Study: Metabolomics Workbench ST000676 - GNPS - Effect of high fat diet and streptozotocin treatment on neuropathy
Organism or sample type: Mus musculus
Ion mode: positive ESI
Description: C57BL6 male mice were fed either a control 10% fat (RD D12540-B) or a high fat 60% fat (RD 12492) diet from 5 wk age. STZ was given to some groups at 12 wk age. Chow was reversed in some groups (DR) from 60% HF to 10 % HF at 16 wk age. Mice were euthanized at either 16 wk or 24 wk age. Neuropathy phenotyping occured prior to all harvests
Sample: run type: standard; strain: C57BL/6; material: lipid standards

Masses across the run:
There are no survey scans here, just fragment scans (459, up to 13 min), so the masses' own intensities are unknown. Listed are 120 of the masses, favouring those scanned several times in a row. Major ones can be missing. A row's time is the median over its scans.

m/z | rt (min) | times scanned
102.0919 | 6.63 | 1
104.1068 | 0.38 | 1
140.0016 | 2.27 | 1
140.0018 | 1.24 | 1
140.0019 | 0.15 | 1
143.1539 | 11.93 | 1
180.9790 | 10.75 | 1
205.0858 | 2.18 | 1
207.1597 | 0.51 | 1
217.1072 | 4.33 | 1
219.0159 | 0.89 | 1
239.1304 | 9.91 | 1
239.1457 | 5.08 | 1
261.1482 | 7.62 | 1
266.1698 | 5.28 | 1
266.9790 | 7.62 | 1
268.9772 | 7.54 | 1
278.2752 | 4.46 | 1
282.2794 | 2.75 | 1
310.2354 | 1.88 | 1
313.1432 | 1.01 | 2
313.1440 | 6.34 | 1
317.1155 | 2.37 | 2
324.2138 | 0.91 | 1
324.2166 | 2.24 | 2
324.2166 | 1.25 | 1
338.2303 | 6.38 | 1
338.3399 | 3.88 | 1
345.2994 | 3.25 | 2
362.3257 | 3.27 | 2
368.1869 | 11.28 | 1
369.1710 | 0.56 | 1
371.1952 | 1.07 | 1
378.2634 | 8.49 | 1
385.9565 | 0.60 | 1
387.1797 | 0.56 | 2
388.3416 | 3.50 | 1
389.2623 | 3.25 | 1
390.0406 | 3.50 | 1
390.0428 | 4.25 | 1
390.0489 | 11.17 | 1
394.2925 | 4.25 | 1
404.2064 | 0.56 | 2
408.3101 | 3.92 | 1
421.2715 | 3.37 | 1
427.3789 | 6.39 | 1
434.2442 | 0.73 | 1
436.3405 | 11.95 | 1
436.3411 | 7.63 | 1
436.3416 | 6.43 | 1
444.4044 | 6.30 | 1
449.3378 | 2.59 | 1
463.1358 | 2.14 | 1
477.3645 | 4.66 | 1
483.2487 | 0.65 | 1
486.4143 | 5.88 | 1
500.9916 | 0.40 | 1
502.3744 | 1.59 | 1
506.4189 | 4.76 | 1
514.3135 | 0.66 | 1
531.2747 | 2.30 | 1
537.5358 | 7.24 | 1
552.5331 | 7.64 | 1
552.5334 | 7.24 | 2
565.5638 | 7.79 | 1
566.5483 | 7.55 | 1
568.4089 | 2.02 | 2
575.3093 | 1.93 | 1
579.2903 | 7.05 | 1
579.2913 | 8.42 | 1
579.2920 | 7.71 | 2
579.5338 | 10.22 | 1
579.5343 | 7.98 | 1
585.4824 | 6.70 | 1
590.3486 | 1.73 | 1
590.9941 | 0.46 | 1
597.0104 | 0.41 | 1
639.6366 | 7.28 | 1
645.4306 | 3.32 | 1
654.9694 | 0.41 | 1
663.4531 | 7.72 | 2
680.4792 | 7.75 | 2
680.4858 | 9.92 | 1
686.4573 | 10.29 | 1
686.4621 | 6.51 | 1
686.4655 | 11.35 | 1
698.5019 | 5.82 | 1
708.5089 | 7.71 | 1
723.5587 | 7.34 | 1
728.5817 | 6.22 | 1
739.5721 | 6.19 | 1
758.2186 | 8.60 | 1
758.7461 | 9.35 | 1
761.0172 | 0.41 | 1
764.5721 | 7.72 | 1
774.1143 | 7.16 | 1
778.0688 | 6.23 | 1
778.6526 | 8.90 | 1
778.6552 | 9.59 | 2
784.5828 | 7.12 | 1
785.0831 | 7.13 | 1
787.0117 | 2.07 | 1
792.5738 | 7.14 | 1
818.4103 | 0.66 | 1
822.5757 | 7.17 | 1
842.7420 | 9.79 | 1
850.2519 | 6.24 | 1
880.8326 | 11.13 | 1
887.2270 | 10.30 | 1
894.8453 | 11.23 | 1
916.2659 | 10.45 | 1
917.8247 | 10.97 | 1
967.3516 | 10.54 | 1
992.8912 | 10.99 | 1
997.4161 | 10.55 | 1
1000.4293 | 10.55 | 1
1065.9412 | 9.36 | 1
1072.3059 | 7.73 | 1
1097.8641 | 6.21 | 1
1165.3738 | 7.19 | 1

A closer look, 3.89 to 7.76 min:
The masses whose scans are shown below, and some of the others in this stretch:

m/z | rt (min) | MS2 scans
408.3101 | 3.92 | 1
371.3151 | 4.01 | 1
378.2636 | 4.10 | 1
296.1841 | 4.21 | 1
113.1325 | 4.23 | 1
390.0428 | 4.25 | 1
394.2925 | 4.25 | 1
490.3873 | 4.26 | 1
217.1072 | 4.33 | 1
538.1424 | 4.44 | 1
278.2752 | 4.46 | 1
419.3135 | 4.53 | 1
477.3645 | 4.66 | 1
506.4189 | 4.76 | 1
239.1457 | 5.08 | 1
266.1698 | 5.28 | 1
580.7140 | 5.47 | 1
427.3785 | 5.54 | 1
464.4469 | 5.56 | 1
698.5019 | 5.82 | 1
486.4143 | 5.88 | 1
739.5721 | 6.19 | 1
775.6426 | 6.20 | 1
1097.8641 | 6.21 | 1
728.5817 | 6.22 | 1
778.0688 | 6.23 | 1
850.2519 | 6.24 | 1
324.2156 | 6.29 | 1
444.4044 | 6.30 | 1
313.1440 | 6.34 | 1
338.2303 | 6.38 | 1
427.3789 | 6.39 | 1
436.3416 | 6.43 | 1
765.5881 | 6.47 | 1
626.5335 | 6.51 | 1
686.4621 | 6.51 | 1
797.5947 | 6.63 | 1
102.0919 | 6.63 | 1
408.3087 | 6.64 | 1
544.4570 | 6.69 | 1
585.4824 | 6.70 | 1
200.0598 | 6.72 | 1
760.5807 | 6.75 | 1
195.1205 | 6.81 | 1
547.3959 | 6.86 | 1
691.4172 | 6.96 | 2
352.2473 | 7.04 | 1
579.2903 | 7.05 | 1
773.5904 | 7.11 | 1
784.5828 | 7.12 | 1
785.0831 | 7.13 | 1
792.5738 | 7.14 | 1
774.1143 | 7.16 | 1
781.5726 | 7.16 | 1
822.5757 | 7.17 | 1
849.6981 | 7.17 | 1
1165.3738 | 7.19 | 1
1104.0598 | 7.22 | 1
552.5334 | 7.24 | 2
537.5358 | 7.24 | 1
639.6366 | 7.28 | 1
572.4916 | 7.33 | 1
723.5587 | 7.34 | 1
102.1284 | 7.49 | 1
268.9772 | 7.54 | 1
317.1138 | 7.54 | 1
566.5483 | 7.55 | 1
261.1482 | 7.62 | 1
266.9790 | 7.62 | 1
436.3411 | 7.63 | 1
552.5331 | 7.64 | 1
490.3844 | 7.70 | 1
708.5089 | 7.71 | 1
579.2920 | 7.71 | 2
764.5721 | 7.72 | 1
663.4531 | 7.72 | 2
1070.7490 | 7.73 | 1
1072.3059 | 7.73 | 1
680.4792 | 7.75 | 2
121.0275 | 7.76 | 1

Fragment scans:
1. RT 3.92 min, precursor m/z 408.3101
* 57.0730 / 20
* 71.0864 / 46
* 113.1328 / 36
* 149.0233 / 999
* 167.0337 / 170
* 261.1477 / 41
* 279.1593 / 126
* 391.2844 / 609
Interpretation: Likely formula C24H38O4 ([M+NH4]+, ion C24H42NO4+). Estimated probability 0.87. Class: Benzene and substituted derivatives.
Fragment ions: 391.2844: C24H39O4+ (loss of NH3); 279.1593: C16H23O4+; 167.0337: C8H7O4+; 149.0233: C8H5O3+; 71.0864: C5H11+

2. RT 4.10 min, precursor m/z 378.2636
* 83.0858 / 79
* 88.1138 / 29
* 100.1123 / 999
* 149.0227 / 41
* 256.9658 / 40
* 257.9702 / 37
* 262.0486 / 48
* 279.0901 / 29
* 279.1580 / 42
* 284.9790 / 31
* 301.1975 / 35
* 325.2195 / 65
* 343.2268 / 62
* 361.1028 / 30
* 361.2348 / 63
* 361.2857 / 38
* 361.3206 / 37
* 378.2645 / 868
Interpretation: Best ion formula, uncertain: C22H36NO4+. A better scan would help confirm this. Estimated probability 0.75.
Fragment ions: 378.2645: precursor; 361.2348: C22H33O4+ (loss of NH3); 343.2268: C22H31O3+ (loss of H2O + NH3); 279.1580: C16H23O4+ (loss of C6H13N); 149.0227: C8H5O3+; 100.1123: C6H14N+; 83.0858: C6H11+

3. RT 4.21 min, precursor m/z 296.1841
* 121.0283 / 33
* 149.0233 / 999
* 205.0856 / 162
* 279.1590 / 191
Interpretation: Tentatively Dibutyl phthalate, CCCCOC(=O)c1ccccc1C(=O)OCCCC or a related isomer (C16H22O4, [M+NH4]+). Estimated probability 0.53. Class: Benzene and substituted derivatives.
Fragment ions: 279.1590: C16H23O4+ (loss of NH3); 149.0233: C8H5O3+

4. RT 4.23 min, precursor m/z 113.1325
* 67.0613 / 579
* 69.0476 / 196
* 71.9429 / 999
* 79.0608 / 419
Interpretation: Best ion formula, uncertain: C8H17+.

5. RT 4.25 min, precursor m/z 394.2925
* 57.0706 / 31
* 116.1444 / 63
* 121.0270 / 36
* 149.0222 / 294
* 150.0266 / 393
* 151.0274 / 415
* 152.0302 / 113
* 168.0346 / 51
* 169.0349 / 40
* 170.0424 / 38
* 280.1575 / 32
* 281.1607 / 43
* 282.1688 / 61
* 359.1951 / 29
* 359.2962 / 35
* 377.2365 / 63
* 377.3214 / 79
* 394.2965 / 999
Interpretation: Small ions: 116.1444 C7H18N+, 57.0706 C4H9+.

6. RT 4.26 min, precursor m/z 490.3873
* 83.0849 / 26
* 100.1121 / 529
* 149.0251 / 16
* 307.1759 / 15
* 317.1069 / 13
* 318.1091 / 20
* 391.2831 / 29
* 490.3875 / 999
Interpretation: Likely formula C30H51NO4 ([M+H]+, ion C30H52NO4+). Estimated probability 0.86.
Fragment ions: 490.3875: precursor; 391.2831: C24H39O4+ (loss of C6H13N); 100.1121: C6H14N+; 83.0849: C6H11+

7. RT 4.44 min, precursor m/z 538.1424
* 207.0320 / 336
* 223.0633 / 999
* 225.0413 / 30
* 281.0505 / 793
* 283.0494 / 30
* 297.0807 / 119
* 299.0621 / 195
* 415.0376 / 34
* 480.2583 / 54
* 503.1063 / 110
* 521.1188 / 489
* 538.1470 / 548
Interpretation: Losses from the precursor: NH3 to 521.1188, H2O + NH3 to 503.1063.

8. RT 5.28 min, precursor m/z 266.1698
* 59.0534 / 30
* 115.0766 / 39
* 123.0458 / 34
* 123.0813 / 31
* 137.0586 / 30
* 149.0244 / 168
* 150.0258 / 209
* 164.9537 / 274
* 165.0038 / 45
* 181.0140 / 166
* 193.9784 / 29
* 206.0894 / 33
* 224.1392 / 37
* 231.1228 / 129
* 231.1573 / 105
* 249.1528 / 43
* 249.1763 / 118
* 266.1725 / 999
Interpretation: Unassigned.

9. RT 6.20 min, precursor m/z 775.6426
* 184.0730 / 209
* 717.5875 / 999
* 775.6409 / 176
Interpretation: Best ion formula, uncertain: C42H88N4O6P+. This ion alone may not settle the call. Estimated probability 0.60.
Fragment ions: 775.6409: precursor; 717.5875: C40H82N2O6P+ (loss of C2H6N2)

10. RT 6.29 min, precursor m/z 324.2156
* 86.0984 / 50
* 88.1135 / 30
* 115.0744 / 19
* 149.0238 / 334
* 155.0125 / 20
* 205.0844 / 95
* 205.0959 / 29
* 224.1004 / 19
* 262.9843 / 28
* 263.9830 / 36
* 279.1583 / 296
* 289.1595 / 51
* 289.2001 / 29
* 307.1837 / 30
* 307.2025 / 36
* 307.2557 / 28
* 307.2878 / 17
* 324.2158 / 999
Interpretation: Losses from the precursor: C2H7N to 279.1583. Tentative formulas, best first: C18H30NO4+, score 0.24.

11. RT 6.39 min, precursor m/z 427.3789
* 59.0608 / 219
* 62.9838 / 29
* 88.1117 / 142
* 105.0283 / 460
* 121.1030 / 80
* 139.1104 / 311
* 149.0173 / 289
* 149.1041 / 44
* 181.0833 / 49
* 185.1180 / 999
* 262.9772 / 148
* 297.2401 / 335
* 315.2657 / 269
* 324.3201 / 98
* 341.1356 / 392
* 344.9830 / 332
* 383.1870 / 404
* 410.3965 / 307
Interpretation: Small ions: 88.1117 C5H14N+, 59.0608 C2H7N2+.

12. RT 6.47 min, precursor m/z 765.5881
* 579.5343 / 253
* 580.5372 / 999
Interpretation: Probably SM 37:2;O2, C42H83N2O6P, as [M+Na]+. This ion alone may not settle the call. Estimated probability 0.87.

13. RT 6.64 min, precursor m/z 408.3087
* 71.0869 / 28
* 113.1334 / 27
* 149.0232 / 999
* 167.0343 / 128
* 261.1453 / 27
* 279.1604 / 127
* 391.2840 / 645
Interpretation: Likely formula C24H38O4 ([M+NH4]+, ion C24H42NO4+). Estimated probability 0.87. Class: Benzene and substituted derivatives.
Fragment ions: 391.2840: C24H39O4+ (loss of NH3); 279.1604: C16H23O4+; 167.0343: C8H7O4+; 149.0232: C8H5O3+

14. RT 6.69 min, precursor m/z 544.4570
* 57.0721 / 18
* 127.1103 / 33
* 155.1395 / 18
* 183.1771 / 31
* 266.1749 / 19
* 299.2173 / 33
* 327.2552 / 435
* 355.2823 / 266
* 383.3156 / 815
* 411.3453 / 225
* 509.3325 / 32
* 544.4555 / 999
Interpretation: Likely formula C31H58O6 ([M+NH4]+, ion C31H62NO6+). Estimated probability 0.99. Class: Glycerolipids.
Fragment ions: 544.4555: precursor; 411.3453: C25H47O4+; 383.3156: C23H43O4+; 355.2823: C21H39O4+; 327.2552: C19H35O4+

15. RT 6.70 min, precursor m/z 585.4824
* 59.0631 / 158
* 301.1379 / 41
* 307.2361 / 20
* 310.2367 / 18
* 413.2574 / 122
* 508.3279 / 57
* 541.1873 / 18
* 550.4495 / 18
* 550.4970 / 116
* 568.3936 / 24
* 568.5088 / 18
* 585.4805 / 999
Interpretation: Composition C33H65N2O6+; not identified further. This ion alone may not settle the call.

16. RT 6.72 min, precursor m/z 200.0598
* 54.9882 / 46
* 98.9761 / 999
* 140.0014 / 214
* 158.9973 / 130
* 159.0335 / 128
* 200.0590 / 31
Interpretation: Reads as calcium adduct ion (CaC7H14NO3+). Estimated probability 0.58.

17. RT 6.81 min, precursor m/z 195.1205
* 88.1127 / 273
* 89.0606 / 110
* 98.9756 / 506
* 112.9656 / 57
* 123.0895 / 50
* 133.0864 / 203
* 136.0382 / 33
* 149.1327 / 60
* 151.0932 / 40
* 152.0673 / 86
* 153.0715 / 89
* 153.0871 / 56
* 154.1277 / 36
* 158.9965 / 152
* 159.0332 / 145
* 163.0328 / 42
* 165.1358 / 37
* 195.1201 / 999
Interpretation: Small ions: 149.1327 C11H17+, 88.1127 C5H14N+.

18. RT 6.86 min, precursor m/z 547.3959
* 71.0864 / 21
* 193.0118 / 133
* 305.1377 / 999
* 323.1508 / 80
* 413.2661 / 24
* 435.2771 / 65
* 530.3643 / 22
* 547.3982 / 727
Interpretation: Likely formula C33H54O6 ([M+H]+, ion C33H55O6+). Estimated probability 0.96. Class: Benzene and substituted derivatives.
Fragment ions: 547.3982: precursor; 435.2771: C25H39O6+; 323.1508: C17H23O6+; 305.1377: C17H21O5+; 193.0118: C9H5O5+

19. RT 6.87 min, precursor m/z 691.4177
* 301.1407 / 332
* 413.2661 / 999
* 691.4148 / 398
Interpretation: Best ion formula, uncertain: C40H60NaO8+. A better scan would help confirm this. Estimated probability 0.87.
Fragment ions: 691.4148: precursor; 301.1407: C16H22NaO4+

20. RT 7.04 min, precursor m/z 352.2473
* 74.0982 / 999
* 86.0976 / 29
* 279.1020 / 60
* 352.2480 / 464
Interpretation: Composition C20H34NO4+; not identified further. A better scan would help confirm this.

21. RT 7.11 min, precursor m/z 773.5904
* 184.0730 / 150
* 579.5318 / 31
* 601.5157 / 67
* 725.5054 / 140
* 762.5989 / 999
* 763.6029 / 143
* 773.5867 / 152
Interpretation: Best ion formula, uncertain: C45H82NaO8+. This ion alone may not settle the call. Some main peaks are unassigned, so the spectrum may be mixed.

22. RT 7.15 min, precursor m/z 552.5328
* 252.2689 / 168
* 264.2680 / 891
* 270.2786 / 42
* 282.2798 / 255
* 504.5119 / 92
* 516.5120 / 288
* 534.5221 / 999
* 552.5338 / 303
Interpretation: Lipid: Cer 18:1;O2/17:0 (C35H69NO3, [M+H]+).
Fragment ions: 552.5338: precursor; 534.5221: C35H68NO2+ (loss of H2O); 516.5120: C35H66NO+ (loss of 2 H2O); 504.5119: C34H66NO+ (loss of CH4O2); 282.2798: C18H36NO+; 270.2786: C17H36NO+; 264.2680: C18H34N+; 252.2689: C17H34N+

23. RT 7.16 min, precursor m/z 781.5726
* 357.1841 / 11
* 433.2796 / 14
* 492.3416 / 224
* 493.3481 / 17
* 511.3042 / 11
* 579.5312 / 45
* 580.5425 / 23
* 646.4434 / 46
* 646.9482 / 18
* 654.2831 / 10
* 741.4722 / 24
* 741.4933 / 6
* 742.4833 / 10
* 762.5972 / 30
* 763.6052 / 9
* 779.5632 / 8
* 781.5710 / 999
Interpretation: Best ion formula, uncertain: C45H82O8P+. This ion alone may not settle the call.

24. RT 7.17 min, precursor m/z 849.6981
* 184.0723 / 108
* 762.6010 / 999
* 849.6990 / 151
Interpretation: Best ion formula, uncertain: C47H98N2O8P+. A better scan would help confirm this. Estimated probability 0.83.
Fragment ions: 849.6990: precursor; 762.6010: C42H85NO8P+ (loss of C5H13N); 184.0723: C5H15NO4P+

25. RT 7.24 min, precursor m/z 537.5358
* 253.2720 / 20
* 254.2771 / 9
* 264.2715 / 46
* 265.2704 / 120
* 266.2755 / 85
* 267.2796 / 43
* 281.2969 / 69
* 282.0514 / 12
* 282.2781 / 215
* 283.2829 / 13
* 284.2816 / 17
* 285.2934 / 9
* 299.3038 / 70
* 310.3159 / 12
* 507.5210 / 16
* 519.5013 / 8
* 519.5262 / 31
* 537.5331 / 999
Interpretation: Likely formula C34H68N2O2 ([M+H]+, ion C34H69N2O2+). Estimated probability 0.83.
Fragment ions: 537.5331: precursor; 519.5262: C34H67N2O+ (loss of H2O); 507.5210: C33H67N2O+ (loss of CH2O); 299.3038: C18H39N2O+; 282.2781: C18H36NO+; 281.2969: C18H37N2+; 267.2796: C17H35N2+
Ranked candidates for C34H68N2O2 [M+H]+: N-(1-amino-3-hydroxyoctadec-4-en-2-yl)hexadecanamide, CCCCCCCCCCCCCC=CC(O)C(CN)NC(=O)CCCCCCCCCCCCCCC, p=0.26; N-[2-(hexadecanoylamino)ethyl]hexadecanamide, CCCCCCCCCCCCCCCC(=O)NCCNC(=O)CCCCCCCCCCCCCCC, p=0.09; N-[1-(hexadecanoylamino)ethyl]hexadecanamide, CCCCCCCCCCCCCCCC(=O)NC(C)NC(=O)CCCCCCCCCCCCCCC, p=0.04; not listed, p=0.61

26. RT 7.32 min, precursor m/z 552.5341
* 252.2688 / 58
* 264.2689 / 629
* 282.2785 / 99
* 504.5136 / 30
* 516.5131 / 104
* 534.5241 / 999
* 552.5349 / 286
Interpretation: Level 3: Cer 18:1;O2/17:0 | C35H69NO3 | [M+H]+.
Fragment ions: 552.5349: precursor; 534.5241: C35H68NO2+ (loss of H2O); 516.5131: C35H66NO+ (loss of 2 H2O); 282.2785: C18H36NO+; 264.2689: C18H34N+; 252.2688: C17H34N+

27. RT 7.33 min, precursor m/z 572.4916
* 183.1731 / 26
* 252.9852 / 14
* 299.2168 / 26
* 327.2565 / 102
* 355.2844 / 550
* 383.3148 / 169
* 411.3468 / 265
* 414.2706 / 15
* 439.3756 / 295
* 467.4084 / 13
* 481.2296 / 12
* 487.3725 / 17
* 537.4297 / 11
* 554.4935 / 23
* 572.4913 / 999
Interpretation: Likely formula C33H62O6 ([M+NH4]+, ion C33H66NO6+). Estimated probability 0.99. Class: Glycerolipids.
Fragment ions: 572.4913: precursor; 439.3756: C27H51O4+; 411.3468: C25H47O4+; 383.3148: C23H43O4+; 355.2844: C21H39O4+; 183.1731: C12H23O+

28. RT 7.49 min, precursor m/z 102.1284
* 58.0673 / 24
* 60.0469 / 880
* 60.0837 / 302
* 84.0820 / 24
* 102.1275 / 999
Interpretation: Best ion formula, uncertain: C6H16N+. Some main peaks are unassigned, so the spectrum may be mixed.

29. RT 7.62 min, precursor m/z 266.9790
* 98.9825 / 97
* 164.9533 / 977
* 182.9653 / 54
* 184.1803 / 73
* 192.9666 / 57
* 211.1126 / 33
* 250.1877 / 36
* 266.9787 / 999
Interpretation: Reads as inorganic or metal-containing ion. Estimated probability 0.80.

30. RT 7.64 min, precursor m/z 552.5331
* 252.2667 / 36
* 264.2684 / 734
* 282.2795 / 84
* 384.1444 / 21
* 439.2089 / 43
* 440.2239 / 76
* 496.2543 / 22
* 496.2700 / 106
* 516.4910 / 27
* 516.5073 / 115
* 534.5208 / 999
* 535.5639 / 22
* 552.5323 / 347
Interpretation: Fragments are those of a ceramide. Mass fits Cer 18:1;O2/17:0, C35H69NO3, as [M+H]+. Double-bond positions are not determined.
Fragment ions: 552.5323: precursor; 534.5208: C35H68NO2+ (loss of H2O); 282.2795: C18H36NO+; 264.2684: C18H34N+

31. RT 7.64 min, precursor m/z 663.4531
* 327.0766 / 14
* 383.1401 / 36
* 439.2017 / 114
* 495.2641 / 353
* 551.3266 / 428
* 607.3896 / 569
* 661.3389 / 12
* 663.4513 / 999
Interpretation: Level 2: Tris(2,4-di-tert-butylphenyl)phosphate | C42H63O4P | [M+H]+ | CC(C)(C)c1ccc(OP(=O)(Oc2ccc(C(C)(C)C)cc2C(C)(C)C)Oc2ccc(C(C)(C)C)cc2C(C)(C)C)c(C(C)(C)C)c1. Class: Organic acids and derivatives / Organic phosphoric acids and derivatives.
Fragment ions: 663.4513: precursor; 607.3896: C38H56O4P+ (loss of C4H8); 551.3266: C34H48O4P+; 495.2641: C30H40O4P+; 439.2017: C26H32O4P+; 383.1401: C22H24O4P+

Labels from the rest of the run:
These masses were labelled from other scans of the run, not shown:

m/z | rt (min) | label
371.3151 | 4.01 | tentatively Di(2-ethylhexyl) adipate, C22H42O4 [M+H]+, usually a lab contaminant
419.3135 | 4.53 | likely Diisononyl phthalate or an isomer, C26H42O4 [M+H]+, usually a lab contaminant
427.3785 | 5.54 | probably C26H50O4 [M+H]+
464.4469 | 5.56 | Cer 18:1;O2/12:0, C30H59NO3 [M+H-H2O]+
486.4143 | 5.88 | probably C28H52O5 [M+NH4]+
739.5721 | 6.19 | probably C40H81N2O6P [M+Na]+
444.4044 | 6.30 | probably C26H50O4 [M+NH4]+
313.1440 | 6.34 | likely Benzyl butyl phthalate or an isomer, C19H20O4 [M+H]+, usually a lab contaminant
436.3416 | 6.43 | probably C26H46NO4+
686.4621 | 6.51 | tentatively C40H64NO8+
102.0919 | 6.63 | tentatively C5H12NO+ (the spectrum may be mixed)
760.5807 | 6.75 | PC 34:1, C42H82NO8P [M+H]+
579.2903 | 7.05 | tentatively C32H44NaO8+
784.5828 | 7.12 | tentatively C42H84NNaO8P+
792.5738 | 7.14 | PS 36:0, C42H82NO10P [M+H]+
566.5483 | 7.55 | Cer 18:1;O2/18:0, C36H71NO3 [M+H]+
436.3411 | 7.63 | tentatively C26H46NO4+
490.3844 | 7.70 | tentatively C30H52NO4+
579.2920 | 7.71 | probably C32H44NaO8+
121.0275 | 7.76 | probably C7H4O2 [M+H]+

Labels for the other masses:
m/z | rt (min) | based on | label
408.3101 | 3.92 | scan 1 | probably C24H38O4 [M+NH4]+
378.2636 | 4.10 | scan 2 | tentatively C22H36NO4+
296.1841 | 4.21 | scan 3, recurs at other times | tentatively Dibutyl phthalate or an isomer, C16H22O4 [M+NH4]+, usually a lab contaminant (perhaps background, or a peak's tail)
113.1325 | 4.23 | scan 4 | tentatively C8H17+
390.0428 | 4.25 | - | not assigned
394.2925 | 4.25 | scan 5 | not assigned
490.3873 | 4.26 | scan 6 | probably C30H51NO4 [M+H]+
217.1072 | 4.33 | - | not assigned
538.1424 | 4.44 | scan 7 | not assigned
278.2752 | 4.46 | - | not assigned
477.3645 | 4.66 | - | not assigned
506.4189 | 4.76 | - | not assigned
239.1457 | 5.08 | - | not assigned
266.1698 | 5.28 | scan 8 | not assigned
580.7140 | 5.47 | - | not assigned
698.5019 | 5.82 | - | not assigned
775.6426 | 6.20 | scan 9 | tentatively C42H88N4O6P+
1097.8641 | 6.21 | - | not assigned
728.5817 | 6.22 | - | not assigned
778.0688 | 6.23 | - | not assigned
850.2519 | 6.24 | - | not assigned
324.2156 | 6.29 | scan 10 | not assigned
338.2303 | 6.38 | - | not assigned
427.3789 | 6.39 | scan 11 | not assigned
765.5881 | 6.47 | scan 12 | likely SM 37:2;O2, C42H83N2O6P [M+Na]+
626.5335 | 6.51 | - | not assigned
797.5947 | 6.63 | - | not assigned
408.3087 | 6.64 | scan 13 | probably C24H38O4 [M+NH4]+
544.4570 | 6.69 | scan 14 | probably C31H58O6 [M+NH4]+
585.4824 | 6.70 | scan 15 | probably C33H65N2O6+
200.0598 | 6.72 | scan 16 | probably a calcium adduct ion
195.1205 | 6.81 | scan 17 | not assigned
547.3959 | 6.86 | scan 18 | probably C33H54O6 [M+H]+
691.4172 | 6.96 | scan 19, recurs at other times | tentatively C40H60NaO8+ (perhaps background, or a peak's tail)
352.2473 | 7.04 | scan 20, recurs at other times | probably C20H34NO4+ (perhaps background, or a peak's tail)
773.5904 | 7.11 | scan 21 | tentatively C45H82NaO8+ (the spectrum may be mixed)
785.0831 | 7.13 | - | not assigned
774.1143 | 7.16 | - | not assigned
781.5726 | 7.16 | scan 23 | tentatively C45H82O8P+
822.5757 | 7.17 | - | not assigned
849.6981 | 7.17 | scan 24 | tentatively C47H98N2O8P+
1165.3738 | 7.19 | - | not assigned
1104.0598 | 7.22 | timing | probably [2M+H]+ of the molecule that gives 552.5334 (Cer 18:1;O2/17:0)
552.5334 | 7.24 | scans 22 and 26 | Cer 18:1;O2/17:0, C35H69NO3 [M+H]+
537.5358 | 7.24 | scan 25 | probably C34H68N2O2 [M+H]+
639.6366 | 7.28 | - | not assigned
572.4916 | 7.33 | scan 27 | probably C33H62O6 [M+NH4]+
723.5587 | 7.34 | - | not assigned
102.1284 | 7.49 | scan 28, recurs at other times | tentatively C6H16N+ (the spectrum may be mixed) (perhaps background, or a peak's tail)
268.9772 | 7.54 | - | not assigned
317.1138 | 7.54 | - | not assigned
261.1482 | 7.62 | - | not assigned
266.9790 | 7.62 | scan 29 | probably an inorganic or metal-containing ion
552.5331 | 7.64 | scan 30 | Cer 18:1;O2/17:0, C35H69NO3 [M+H]+
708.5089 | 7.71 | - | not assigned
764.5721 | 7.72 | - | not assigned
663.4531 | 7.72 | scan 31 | putatively Tris(2,4-di-tert-butylphenyl)phosphate, C42H63O4P [M+H]+, usually a lab contaminant
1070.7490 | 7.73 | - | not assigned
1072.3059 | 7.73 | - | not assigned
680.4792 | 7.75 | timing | probably [M+NH4]+ of the molecule that gives 663.4531 (putatively Tris(2,4-di-tert-butylphenyl)phosphate), usually a lab contaminant

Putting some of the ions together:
- At 7.24 min, 2 masses probably come from one molecule, Cer 18:1;O2/17:0 (C35H69NO3): 552.5334 [M+H]+ and 1104.0598 [2M+H]+.
- At 7.72 min, 2 masses probably come from one molecule, putatively Tris(2,4-di-tert-butylphenyl)phosphate (C42H63O4P), usually a lab contaminant: 663.4531 [M+H]+ and 680.4792 [M+NH4]+.